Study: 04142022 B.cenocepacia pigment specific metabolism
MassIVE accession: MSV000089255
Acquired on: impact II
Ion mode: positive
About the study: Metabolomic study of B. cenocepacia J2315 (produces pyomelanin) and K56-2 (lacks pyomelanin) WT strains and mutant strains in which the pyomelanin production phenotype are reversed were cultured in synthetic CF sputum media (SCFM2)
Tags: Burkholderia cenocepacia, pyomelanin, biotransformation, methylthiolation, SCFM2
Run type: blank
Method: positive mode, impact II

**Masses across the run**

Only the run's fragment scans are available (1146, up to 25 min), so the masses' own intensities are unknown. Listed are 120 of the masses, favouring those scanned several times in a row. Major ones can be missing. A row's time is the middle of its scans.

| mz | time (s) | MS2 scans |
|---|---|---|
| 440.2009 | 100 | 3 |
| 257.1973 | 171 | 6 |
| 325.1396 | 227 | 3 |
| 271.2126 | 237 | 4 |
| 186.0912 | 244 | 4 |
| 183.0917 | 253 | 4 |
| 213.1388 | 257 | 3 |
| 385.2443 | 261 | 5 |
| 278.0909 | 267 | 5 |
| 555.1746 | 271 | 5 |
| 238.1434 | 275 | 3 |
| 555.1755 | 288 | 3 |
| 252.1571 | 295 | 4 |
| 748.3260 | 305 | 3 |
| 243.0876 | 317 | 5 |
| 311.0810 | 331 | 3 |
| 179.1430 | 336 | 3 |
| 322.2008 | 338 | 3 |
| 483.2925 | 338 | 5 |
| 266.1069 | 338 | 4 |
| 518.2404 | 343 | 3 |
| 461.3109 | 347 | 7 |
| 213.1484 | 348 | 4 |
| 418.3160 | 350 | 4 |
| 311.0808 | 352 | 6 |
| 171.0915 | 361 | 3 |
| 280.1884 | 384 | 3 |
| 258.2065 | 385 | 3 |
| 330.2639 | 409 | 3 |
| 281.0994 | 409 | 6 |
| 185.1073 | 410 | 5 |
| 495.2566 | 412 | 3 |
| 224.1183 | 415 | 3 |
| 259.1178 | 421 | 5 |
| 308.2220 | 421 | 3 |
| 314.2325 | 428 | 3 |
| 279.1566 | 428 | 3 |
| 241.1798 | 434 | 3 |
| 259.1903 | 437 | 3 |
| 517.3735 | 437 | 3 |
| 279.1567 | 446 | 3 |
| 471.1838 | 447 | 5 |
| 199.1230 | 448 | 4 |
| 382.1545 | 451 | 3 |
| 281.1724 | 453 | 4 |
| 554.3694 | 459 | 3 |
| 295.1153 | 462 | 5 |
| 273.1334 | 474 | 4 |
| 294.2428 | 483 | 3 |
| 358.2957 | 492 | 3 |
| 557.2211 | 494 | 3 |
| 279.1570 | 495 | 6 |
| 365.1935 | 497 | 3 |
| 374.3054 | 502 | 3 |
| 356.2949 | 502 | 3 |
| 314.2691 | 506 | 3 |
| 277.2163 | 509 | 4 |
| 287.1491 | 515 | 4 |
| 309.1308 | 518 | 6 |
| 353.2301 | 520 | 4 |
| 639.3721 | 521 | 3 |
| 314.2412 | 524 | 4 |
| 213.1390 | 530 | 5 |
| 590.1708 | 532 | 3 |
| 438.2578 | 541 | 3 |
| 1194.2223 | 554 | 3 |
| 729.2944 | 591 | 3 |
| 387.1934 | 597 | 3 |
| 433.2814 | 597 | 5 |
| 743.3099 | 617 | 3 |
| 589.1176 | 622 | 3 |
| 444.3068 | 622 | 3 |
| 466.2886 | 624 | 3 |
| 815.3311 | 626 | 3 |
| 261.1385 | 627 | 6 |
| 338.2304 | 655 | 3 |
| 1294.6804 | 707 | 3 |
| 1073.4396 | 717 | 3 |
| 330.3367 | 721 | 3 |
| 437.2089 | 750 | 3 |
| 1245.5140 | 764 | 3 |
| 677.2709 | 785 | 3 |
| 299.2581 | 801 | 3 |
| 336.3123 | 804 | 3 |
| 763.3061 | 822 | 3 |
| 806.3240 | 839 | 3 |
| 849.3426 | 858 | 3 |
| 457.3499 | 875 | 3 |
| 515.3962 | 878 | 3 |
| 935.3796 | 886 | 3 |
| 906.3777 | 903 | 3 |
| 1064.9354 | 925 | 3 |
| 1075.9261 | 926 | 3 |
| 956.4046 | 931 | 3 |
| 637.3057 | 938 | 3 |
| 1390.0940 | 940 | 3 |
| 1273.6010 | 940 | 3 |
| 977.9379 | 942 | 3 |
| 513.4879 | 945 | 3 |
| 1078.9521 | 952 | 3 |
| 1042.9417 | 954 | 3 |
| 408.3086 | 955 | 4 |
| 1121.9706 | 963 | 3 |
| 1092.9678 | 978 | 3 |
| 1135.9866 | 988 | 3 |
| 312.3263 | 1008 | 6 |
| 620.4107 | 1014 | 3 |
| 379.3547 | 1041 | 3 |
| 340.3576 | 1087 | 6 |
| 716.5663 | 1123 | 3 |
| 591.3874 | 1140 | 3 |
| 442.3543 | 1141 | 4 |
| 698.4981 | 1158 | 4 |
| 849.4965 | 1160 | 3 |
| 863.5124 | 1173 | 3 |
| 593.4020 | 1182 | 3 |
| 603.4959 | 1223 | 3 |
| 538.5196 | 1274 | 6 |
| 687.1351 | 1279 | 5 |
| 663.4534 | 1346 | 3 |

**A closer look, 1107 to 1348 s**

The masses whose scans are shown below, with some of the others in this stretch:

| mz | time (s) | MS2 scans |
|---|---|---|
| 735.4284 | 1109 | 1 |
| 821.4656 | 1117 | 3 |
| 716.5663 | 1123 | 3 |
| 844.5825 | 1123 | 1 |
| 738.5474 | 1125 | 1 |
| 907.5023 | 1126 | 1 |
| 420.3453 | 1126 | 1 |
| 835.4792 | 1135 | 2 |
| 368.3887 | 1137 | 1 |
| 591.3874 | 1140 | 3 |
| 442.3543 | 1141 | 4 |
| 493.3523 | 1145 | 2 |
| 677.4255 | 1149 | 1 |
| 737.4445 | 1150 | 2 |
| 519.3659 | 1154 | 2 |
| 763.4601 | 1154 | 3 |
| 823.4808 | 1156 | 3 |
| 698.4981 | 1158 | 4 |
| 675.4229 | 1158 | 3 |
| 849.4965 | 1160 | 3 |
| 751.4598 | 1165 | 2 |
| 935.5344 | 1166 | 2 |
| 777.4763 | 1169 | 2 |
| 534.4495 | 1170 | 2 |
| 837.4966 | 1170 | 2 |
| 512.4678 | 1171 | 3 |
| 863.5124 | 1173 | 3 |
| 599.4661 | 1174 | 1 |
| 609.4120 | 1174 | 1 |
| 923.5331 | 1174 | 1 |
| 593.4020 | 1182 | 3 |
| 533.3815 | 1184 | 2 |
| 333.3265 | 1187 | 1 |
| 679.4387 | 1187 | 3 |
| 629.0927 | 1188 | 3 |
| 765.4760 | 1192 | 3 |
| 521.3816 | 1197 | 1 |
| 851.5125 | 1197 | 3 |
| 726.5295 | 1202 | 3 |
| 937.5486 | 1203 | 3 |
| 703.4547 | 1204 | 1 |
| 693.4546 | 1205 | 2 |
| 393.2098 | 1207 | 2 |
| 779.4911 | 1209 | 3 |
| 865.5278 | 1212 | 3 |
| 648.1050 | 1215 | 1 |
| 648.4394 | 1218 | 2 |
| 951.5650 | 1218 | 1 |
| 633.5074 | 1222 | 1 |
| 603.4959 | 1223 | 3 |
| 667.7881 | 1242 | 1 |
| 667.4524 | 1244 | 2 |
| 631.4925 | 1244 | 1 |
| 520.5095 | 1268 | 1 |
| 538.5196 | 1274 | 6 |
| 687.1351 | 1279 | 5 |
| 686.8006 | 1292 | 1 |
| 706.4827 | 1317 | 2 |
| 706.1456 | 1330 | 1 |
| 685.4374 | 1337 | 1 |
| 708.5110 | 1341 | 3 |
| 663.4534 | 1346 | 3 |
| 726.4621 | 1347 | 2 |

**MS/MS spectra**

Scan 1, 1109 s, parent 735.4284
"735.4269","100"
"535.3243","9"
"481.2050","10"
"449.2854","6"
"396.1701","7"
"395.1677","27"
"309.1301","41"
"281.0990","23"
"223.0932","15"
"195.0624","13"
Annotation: Best ion formula, uncertain: C38H64NaO12+.
Assigned peaks: 195.0624 C8H12NaO4+; 223.0932 C10H16NaO4+; 281.0990 C12H18NaO6+; 309.1301 C14H22NaO6+; 395.1677 C18H28NaO8+; 449.2854 C24H42NaO6+; 735.4269 C38H64NaO12+ (precursor)

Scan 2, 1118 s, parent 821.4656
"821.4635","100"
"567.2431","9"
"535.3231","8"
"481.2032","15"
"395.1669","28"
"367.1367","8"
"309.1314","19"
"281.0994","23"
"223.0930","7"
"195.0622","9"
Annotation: Best ion formula, uncertain: C42H70NaO14+.
Assigned peaks: 195.0622 C8H12NaO4+; 223.0930 C10H16NaO4+; 281.0994 C12H18NaO6+; 309.1314 C14H22NaO6+; 367.1367 C16H24NaO8+; 395.1669 C18H28NaO8+; 481.2032 C22H34NaO10+; 535.3231 C28H48NaO8+; 567.2431 C28H39O12+; 821.4635 C42H70NaO14+ (precursor)

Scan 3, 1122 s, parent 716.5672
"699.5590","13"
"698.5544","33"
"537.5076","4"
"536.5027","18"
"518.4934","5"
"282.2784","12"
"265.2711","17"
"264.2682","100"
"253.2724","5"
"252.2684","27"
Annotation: C40H78NO9+; most likely C40H77NO9 as [M+H]+. No structure assigned. Likely class: Sphingolipids.
Assigned peaks: 252.2684 C17H34N+; 264.2682 C18H34N+; 282.2784 C18H36NO+; 518.4934 C34H64NO2+ loss of C6H14O7; 536.5027 C34H66NO3+ loss of C6H12O6; 698.5544 C40H76NO8+ loss of H2O

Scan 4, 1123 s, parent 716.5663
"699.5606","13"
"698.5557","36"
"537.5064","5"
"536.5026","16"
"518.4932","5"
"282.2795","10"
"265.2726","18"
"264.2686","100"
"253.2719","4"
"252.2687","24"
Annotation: Tentative: HexCer 34:1;O3 (C40H77NO9, [M+H]+).
Assigned peaks: 252.2687 C17H34N+; 264.2686 C18H34N+; 282.2795 C18H36NO+; 536.5026 C34H66NO3+ loss of C6H12O6; 698.5557 C40H76NO8+ loss of H2O

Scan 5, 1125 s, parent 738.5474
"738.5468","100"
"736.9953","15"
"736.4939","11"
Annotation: Appears at about the same time as scan 4, and together they fit one molecule, C40H77NO9, as [M+H]+ there and [M+Na]+ here. That would make the ion C40H77NNaO9+.

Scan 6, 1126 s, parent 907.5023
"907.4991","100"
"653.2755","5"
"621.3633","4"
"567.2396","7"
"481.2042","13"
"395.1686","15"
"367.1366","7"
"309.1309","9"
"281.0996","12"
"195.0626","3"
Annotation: Best ion formula, uncertain: C46H76NaO16+.
Assigned peaks: 195.0626 C8H12NaO4+; 281.0996 C12H18NaO6+; 309.1309 C14H22NaO6+; 367.1366 C16H24NaO8+; 395.1686 C20H27O8+; 481.2042 C22H34NaO10+; 567.2396 C26H40NaO12+; 621.3633 C34H53O10+; 653.2755 C30H46NaO14+; 907.4991 C46H76NaO16+ (precursor)

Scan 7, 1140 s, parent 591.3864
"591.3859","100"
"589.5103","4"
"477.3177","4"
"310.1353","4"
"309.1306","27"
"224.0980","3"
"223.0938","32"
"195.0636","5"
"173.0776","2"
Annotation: C32H56NaO8+; most likely C32H56O8 as [M+Na]+. No structure assigned.
Assigned peaks: 173.0776 C6H14NaO4+; 223.0938 C10H16NaO4+; 309.1306 C14H22NaO6+; 477.3177 C26H46NaO6+ loss of C6H10O2; 591.3859 C32H56NaO8+ (precursor)

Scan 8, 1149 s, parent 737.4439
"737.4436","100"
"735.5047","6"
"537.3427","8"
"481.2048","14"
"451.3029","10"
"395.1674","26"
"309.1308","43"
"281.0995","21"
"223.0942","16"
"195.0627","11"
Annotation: Candidate ion formulas, none certain: C38H66NaO12+, score 0.48. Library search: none.

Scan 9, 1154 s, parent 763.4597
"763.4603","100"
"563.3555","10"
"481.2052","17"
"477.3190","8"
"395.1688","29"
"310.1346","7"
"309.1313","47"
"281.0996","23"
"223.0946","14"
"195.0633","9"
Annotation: C40H68NaO12+; most likely C40H68O12 as [M+Na]+. No structure assigned.
Assigned peaks: 195.0633 C8H12NaO4+; 223.0946 C10H16NaO4+; 281.0996 C12H18NaO6+; 309.1313 C14H22NaO6+; 395.1688 C20H27O8+; 763.4603 C40H68NaO12+ (precursor)
Candidates for C40H68O12 [M+Na]+, with the chance of each: CCCCCCCCC=CCCCCCCCC(=O)OC(C)CC(=O)OC(C)CC(=O)OC(C)CC(=O)OC(C)CC(=O)OC(C)CC(=O)OCC (in silico): 14%; other: 86%

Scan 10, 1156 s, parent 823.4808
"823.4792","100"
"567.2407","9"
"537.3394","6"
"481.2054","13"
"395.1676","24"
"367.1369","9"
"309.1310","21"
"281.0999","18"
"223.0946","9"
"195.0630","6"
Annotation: C42H72NaO14+; most likely C42H72O14 as [M+Na]+. No structure assigned.
Assigned peaks: 195.0630 C8H12NaO4+; 223.0946 C10H16NaO4+; 281.0999 C12H18NaO6+; 309.1310 C14H22NaO6+; 395.1676 C18H28NaO8+; 481.2054 C24H33O10+; 537.3394 C28H50NaO8+; 567.2407 C26H40NaO12+; 823.4792 C42H72NaO14+ (precursor)

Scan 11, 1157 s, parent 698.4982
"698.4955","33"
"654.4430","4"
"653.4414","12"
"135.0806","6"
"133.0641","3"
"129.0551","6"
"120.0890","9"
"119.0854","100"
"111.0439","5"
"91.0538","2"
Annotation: Low-mass fragments fit 135.0806 C9H11O+, 119.0854 C9H11+. Formula: undetermined. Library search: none.

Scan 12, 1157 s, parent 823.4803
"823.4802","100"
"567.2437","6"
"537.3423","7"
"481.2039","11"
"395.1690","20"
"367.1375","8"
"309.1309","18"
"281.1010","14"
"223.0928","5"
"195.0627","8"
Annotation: C42H72NaO14+; most likely C42H72O14 as [M+Na]+. No structure assigned.
Assigned peaks: 195.0627 C8H12NaO4+; 223.0928 C10H16NaO4+; 281.1010 C14H17O6+; 309.1309 C14H22NaO6+; 367.1375 C18H23O8+; 395.1690 C20H27O8+; 481.2039 C22H34NaO10+; 537.3423 C30H49O8+; 823.4802 C42H72NaO14+ (precursor)

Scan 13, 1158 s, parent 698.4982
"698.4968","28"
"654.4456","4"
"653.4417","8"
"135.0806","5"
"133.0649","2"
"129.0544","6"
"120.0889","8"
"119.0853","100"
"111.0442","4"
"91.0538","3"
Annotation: Candidate ion formulas, none certain: C42H68NO7+, score 0.62. Top candidate: [M+H]+ of C42H67NO7. Assuming C42H68NO7+: peaks explained: 653.4417 C40H61O7+, 135.0806 C9H11O+, 129.0544 C6H9O3+, 119.0853 C9H11+. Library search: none.

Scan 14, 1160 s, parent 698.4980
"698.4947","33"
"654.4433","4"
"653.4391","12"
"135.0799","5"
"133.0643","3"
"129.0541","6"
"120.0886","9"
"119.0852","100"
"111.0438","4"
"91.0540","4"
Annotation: Neutral losses: C2H7N to 653.4391. Candidate ion formulas, none certain: C42H68NO7+, score 0.57. Top candidate: [M+H]+ of C42H67NO7. Assuming C42H68NO7+: assigned product ions: 653.4391 C40H61O7+, 135.0799 C9H11O+, 129.0541 C6H9O3+, 119.0852 C9H11+. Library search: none.

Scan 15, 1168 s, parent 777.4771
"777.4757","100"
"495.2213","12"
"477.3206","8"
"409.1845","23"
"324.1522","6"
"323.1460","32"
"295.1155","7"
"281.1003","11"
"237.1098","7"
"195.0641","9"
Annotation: Best ion formula, uncertain: C41H70NaO12+.
Assigned peaks: 195.0641 C10H11O4+; 237.1098 C11H18NaO4+; 295.1155 C13H20NaO6+; 323.1460 C15H24NaO6+; 409.1845 C21H29O8+; 477.3206 C28H45O6+; 495.2213 C25H35O10+; 777.4757 C41H70NaO12+ (precursor)

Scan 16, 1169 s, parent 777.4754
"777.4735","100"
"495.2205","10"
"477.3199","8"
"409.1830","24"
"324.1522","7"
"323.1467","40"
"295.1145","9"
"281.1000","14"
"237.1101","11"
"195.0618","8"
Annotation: Best ion formula, uncertain: C41H70NaO12+.
Assigned peaks: 195.0618 C8H12NaO4+; 237.1101 C11H18NaO4+; 281.1000 C12H18NaO6+; 295.1145 C13H20NaO6+; 323.1467 C15H24NaO6+; 409.1830 C19H30NaO8+; 477.3199 C28H45O6+; 777.4735 C41H70NaO12+ (precursor)

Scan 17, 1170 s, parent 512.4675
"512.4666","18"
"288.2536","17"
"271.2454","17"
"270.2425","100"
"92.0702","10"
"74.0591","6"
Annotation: Best ion formula, uncertain: C31H62NO4+.
Assigned peaks: 74.0591 C3H8NO+; 92.0702 C3H10NO2+; 270.2425 C16H32NO2+; 288.2536 C16H34NO3+; 512.4666 C31H62NO4+ (precursor)

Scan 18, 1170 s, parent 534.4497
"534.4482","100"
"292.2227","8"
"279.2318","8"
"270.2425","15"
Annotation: C31H61NNaO4+; most likely C31H61NO4 as [M+Na]+. No structure assigned. Another ion of the same compound would help confirm this.
Assigned peaks: 270.2425 C16H32NO2+; 279.2318 C18H31O2+; 534.4482 C31H61NNaO4+ (precursor)

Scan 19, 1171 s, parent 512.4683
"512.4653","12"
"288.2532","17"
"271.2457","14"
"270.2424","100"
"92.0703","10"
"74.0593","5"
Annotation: Elutes with scan 18, and together they fit one molecule, C31H61NO4, as [M+Na]+ there and [M+H]+ here. That would make the ion C31H62NO4+.
Assigned peaks: 74.0593 C3H8NO+; 92.0703 C3H10NO2+; 270.2424 C16H32NO2+; 288.2532 C16H34NO3+; 512.4653 C31H62NO4+ (precursor)

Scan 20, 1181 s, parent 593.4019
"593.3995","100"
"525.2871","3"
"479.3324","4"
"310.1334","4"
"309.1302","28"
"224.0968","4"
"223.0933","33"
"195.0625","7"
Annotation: Formula: undetermined. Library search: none.

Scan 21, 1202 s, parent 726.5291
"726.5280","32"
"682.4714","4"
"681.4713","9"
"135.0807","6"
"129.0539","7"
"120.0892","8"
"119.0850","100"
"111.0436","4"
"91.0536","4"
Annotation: Low-mass fragments fit 135.0807 C9H11O+, 129.0539 C6H9O3+, 119.0850 C9H11+. Formula: undetermined. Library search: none.

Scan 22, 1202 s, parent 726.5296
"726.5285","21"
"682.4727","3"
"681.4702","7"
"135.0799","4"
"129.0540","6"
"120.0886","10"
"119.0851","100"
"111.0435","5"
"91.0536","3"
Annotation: Low-mass fragments fit 129.0540 C6H9O3+, 119.0851 C9H11+. Formula: undetermined. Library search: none.

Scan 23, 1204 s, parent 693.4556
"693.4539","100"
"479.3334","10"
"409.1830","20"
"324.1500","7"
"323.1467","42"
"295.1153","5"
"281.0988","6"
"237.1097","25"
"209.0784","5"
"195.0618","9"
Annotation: Candidate ion formulas, none certain: C37H66NaO10+, score 0.09. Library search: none.

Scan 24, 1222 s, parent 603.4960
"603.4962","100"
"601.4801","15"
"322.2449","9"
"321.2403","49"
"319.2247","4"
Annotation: C36H68NaO5+; most likely C36H68O5 as [M+Na]+. No structure assigned.
Assigned peaks: 319.2247 C18H32NaO3+; 321.2403 C18H34NaO3+; 603.4962 C36H68NaO5+ (precursor)
Candidates for C36H68O5 [M+Na]+, with the chance of each: 12-[(Z,12R)-12-hydroxyoctadec-9-enoyl]oxyoctadecanoic acid, CCCCCCC(O)CC=CCCCCCCCC(=O)OC(CCCCCC)CCCCCCCCCCC(=O)O: 25%; [(Z,12R)-12-hydroxyoctadec-9-enoyl] 12-hydroxyoctadecanoate, CCCCCCC(O)CC=CCCCCCCCC(=O)OC(=O)CCCCCCCCCCC(O)CCCCCC: 7%; other: 68%

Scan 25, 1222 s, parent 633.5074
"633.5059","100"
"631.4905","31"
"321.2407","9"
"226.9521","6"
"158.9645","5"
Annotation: Best ion formula, uncertain: C37H70NaO6+.

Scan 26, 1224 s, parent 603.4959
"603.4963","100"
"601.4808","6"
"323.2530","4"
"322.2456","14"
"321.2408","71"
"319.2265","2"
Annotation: C36H68NaO5+; most likely C36H68O5 as [M+Na]+. No structure assigned.

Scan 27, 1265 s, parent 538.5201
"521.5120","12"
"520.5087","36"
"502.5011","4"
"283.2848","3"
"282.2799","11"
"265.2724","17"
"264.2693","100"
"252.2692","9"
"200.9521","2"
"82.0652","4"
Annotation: ceramide; Cer 18:1;O2/16:0; C34H67NO3; [M+H]+.
Assigned peaks: 520.5087 C34H66NO2+ loss of H2O

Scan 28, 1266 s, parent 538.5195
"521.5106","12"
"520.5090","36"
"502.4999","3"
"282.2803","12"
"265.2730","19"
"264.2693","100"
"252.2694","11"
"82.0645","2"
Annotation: Lipid: Cer 18:1;O2/16:0 (C34H67NO3, [M+H]+).
Assigned peaks: 520.5090 C34H66NO2+ loss of H2O

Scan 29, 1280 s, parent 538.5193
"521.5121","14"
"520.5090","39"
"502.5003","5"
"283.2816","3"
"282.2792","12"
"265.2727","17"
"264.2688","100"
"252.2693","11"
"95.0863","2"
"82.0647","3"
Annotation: The fragments point to ceramide: Cer 18:1;O2/16:0, C34H67NO3, [M+H]+.
Assigned peaks: 264.2688 C18H34N+; 282.2792 C18H36NO+; 520.5090 C34H66NO2+ loss of H2O

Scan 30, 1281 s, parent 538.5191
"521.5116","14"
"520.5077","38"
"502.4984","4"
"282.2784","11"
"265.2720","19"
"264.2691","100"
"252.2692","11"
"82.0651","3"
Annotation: [M+H]+ of Cer 18:1;O2/16:0, C34H67NO3 (rule-based lipid annotation).
Assigned peaks: 264.2691 C18H34N+; 282.2784 C18H36NO+; 502.4984 C34H64NO+ loss of 2 H2O; 520.5077 C34H66NO2+ loss of H2O

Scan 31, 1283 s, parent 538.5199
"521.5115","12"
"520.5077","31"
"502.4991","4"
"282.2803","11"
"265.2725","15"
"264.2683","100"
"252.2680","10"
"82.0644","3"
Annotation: Lipid: Cer 18:1;O2/16:0 (C34H67NO3, [M+H]+). Double-bond positions are not determined.
Assigned peaks: 252.2680 C17H34N+; 264.2683 C18H34N+; 520.5077 C34H66NO2+ loss of H2O

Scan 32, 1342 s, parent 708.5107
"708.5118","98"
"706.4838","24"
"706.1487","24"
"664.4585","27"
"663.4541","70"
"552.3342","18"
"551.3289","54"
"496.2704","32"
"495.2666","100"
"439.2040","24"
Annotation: Candidate ion formulas, none certain: C44H71NO4P+, score 0.10. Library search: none.

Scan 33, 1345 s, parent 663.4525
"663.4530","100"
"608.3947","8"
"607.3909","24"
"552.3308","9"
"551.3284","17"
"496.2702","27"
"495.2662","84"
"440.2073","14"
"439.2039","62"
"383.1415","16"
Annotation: [M+H]+, C42H63O4P, C(C)(C)(C)c1cc(C(C)(C)C)ccc1OP(=O)(Oc1ccc(C(C)(C)C)cc1C(C)(C)C)Oc1ccc(C(C)(C)C)cc1C(C)(C)C, Tris(2,4-di-tert-butylphenyl)phosphate [level 2] Stereochemistry is not determined.
Assigned peaks: 439.2039 C26H32O4P+; 495.2662 C30H40O4P+ loss of C12H24; 551.3284 C34H48O4P+ loss of C8H16; 607.3909 C38H56O4P+ loss of C4H8; 663.4530 C42H64O4P+ (precursor)

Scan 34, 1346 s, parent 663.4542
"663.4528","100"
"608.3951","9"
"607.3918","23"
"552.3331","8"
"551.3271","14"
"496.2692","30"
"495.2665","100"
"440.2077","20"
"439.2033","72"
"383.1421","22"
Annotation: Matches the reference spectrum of Tris(2,4-di-tert-butylphenyl)phosphate. Formula C42H63O4P, ion [M+H]+, structure CC(C)(C)c1ccc(OP(=O)(Oc2ccc(C(C)(C)C)cc2C(C)(C)C)Oc2ccc(C(C)(C)C)cc2C(C)(C)C)c(C(C)(C)C)c1.
Assigned peaks: 439.2033 C26H32O4P+; 495.2665 C30H40O4P+ loss of C12H24; 551.3271 C34H48O4P+ loss of C8H16; 607.3918 C38H56O4P+ loss of C4H8; 663.4528 C42H64O4P+ (precursor)

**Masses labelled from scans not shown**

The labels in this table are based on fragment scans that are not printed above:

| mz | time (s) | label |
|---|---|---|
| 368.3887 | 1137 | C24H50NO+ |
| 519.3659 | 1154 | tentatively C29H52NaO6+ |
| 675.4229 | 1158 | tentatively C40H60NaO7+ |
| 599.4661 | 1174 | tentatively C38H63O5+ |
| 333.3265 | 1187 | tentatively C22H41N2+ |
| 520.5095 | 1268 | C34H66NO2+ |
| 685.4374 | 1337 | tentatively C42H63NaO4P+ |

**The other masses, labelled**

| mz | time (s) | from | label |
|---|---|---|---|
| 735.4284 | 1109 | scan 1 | tentatively C38H64NaO12+ |
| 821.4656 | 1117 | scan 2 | tentatively C42H70NaO14+ |
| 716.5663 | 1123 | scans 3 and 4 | tentatively HexCer 34:1;O3 or an isomer, C40H77NO9 [M+H]+ |
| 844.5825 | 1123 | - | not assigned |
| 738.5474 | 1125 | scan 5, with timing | probably [M+Na]+ of the molecule that gives 716.5663 (tentatively HexCer 34:1;O3 or an isomer) |
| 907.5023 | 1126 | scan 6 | tentatively C46H76NaO16+ |
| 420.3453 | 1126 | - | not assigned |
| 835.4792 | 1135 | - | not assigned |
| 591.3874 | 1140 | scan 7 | probably C32H56O8 [M+Na]+ |
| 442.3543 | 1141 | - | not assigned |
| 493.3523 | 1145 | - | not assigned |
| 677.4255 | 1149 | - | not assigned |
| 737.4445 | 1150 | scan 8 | not assigned |
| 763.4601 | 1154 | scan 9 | probably C40H68O12 [M+Na]+ |
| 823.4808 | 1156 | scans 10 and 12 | probably C42H72O14 [M+Na]+ |
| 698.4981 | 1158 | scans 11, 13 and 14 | not assigned |
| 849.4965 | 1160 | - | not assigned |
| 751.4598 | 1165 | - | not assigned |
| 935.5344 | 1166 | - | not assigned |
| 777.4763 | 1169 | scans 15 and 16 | tentatively C41H70NaO12+ |
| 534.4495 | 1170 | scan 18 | probably C31H61NO4 [M+Na]+ |
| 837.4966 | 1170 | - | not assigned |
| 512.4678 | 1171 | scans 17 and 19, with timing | probably [M+H]+ of the molecule that gives 534.4495 (C31H61NO4) |
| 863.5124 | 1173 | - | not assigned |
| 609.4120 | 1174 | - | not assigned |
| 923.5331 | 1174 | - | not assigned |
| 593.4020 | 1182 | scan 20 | not assigned |
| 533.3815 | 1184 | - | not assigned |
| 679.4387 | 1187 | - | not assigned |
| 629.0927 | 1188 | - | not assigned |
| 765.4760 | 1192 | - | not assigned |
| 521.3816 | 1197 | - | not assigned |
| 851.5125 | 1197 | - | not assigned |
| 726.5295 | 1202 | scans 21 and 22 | not assigned |
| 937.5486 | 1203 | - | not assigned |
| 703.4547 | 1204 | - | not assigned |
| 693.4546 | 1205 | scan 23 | not assigned |
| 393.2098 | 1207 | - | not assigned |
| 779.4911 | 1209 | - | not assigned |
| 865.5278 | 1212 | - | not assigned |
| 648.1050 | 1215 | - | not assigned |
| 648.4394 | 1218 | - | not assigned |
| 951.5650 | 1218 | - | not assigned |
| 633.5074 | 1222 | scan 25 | tentatively C37H70NaO6+ |
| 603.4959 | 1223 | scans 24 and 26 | probably C36H68O5 [M+Na]+ |
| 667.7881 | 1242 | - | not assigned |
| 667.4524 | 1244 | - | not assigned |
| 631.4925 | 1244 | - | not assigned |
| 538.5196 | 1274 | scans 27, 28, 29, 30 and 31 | Cer 18:1;O2/16:0, C34H67NO3 [M+H]+ |
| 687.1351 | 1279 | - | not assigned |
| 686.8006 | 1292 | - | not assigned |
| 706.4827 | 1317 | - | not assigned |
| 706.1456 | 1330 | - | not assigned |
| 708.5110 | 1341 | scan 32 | not assigned |
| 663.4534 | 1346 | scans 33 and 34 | putatively Tris(2,4-di-tert-butylphenyl)phosphate, C42H63O4P [M+H]+, usually a lab contaminant |
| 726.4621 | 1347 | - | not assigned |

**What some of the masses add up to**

- At 1123 s, 2 masses probably come from one molecule, tentatively HexCer 34:1;O3 or an isomer (C40H77NO9): 716.5663 [M+H]+ and 738.5474 [M+Na]+.
- At 1170 s, 2 masses probably come from one molecule, C31H61NO4: 534.4495 [M+Na]+ and 512.4678 [M+H]+.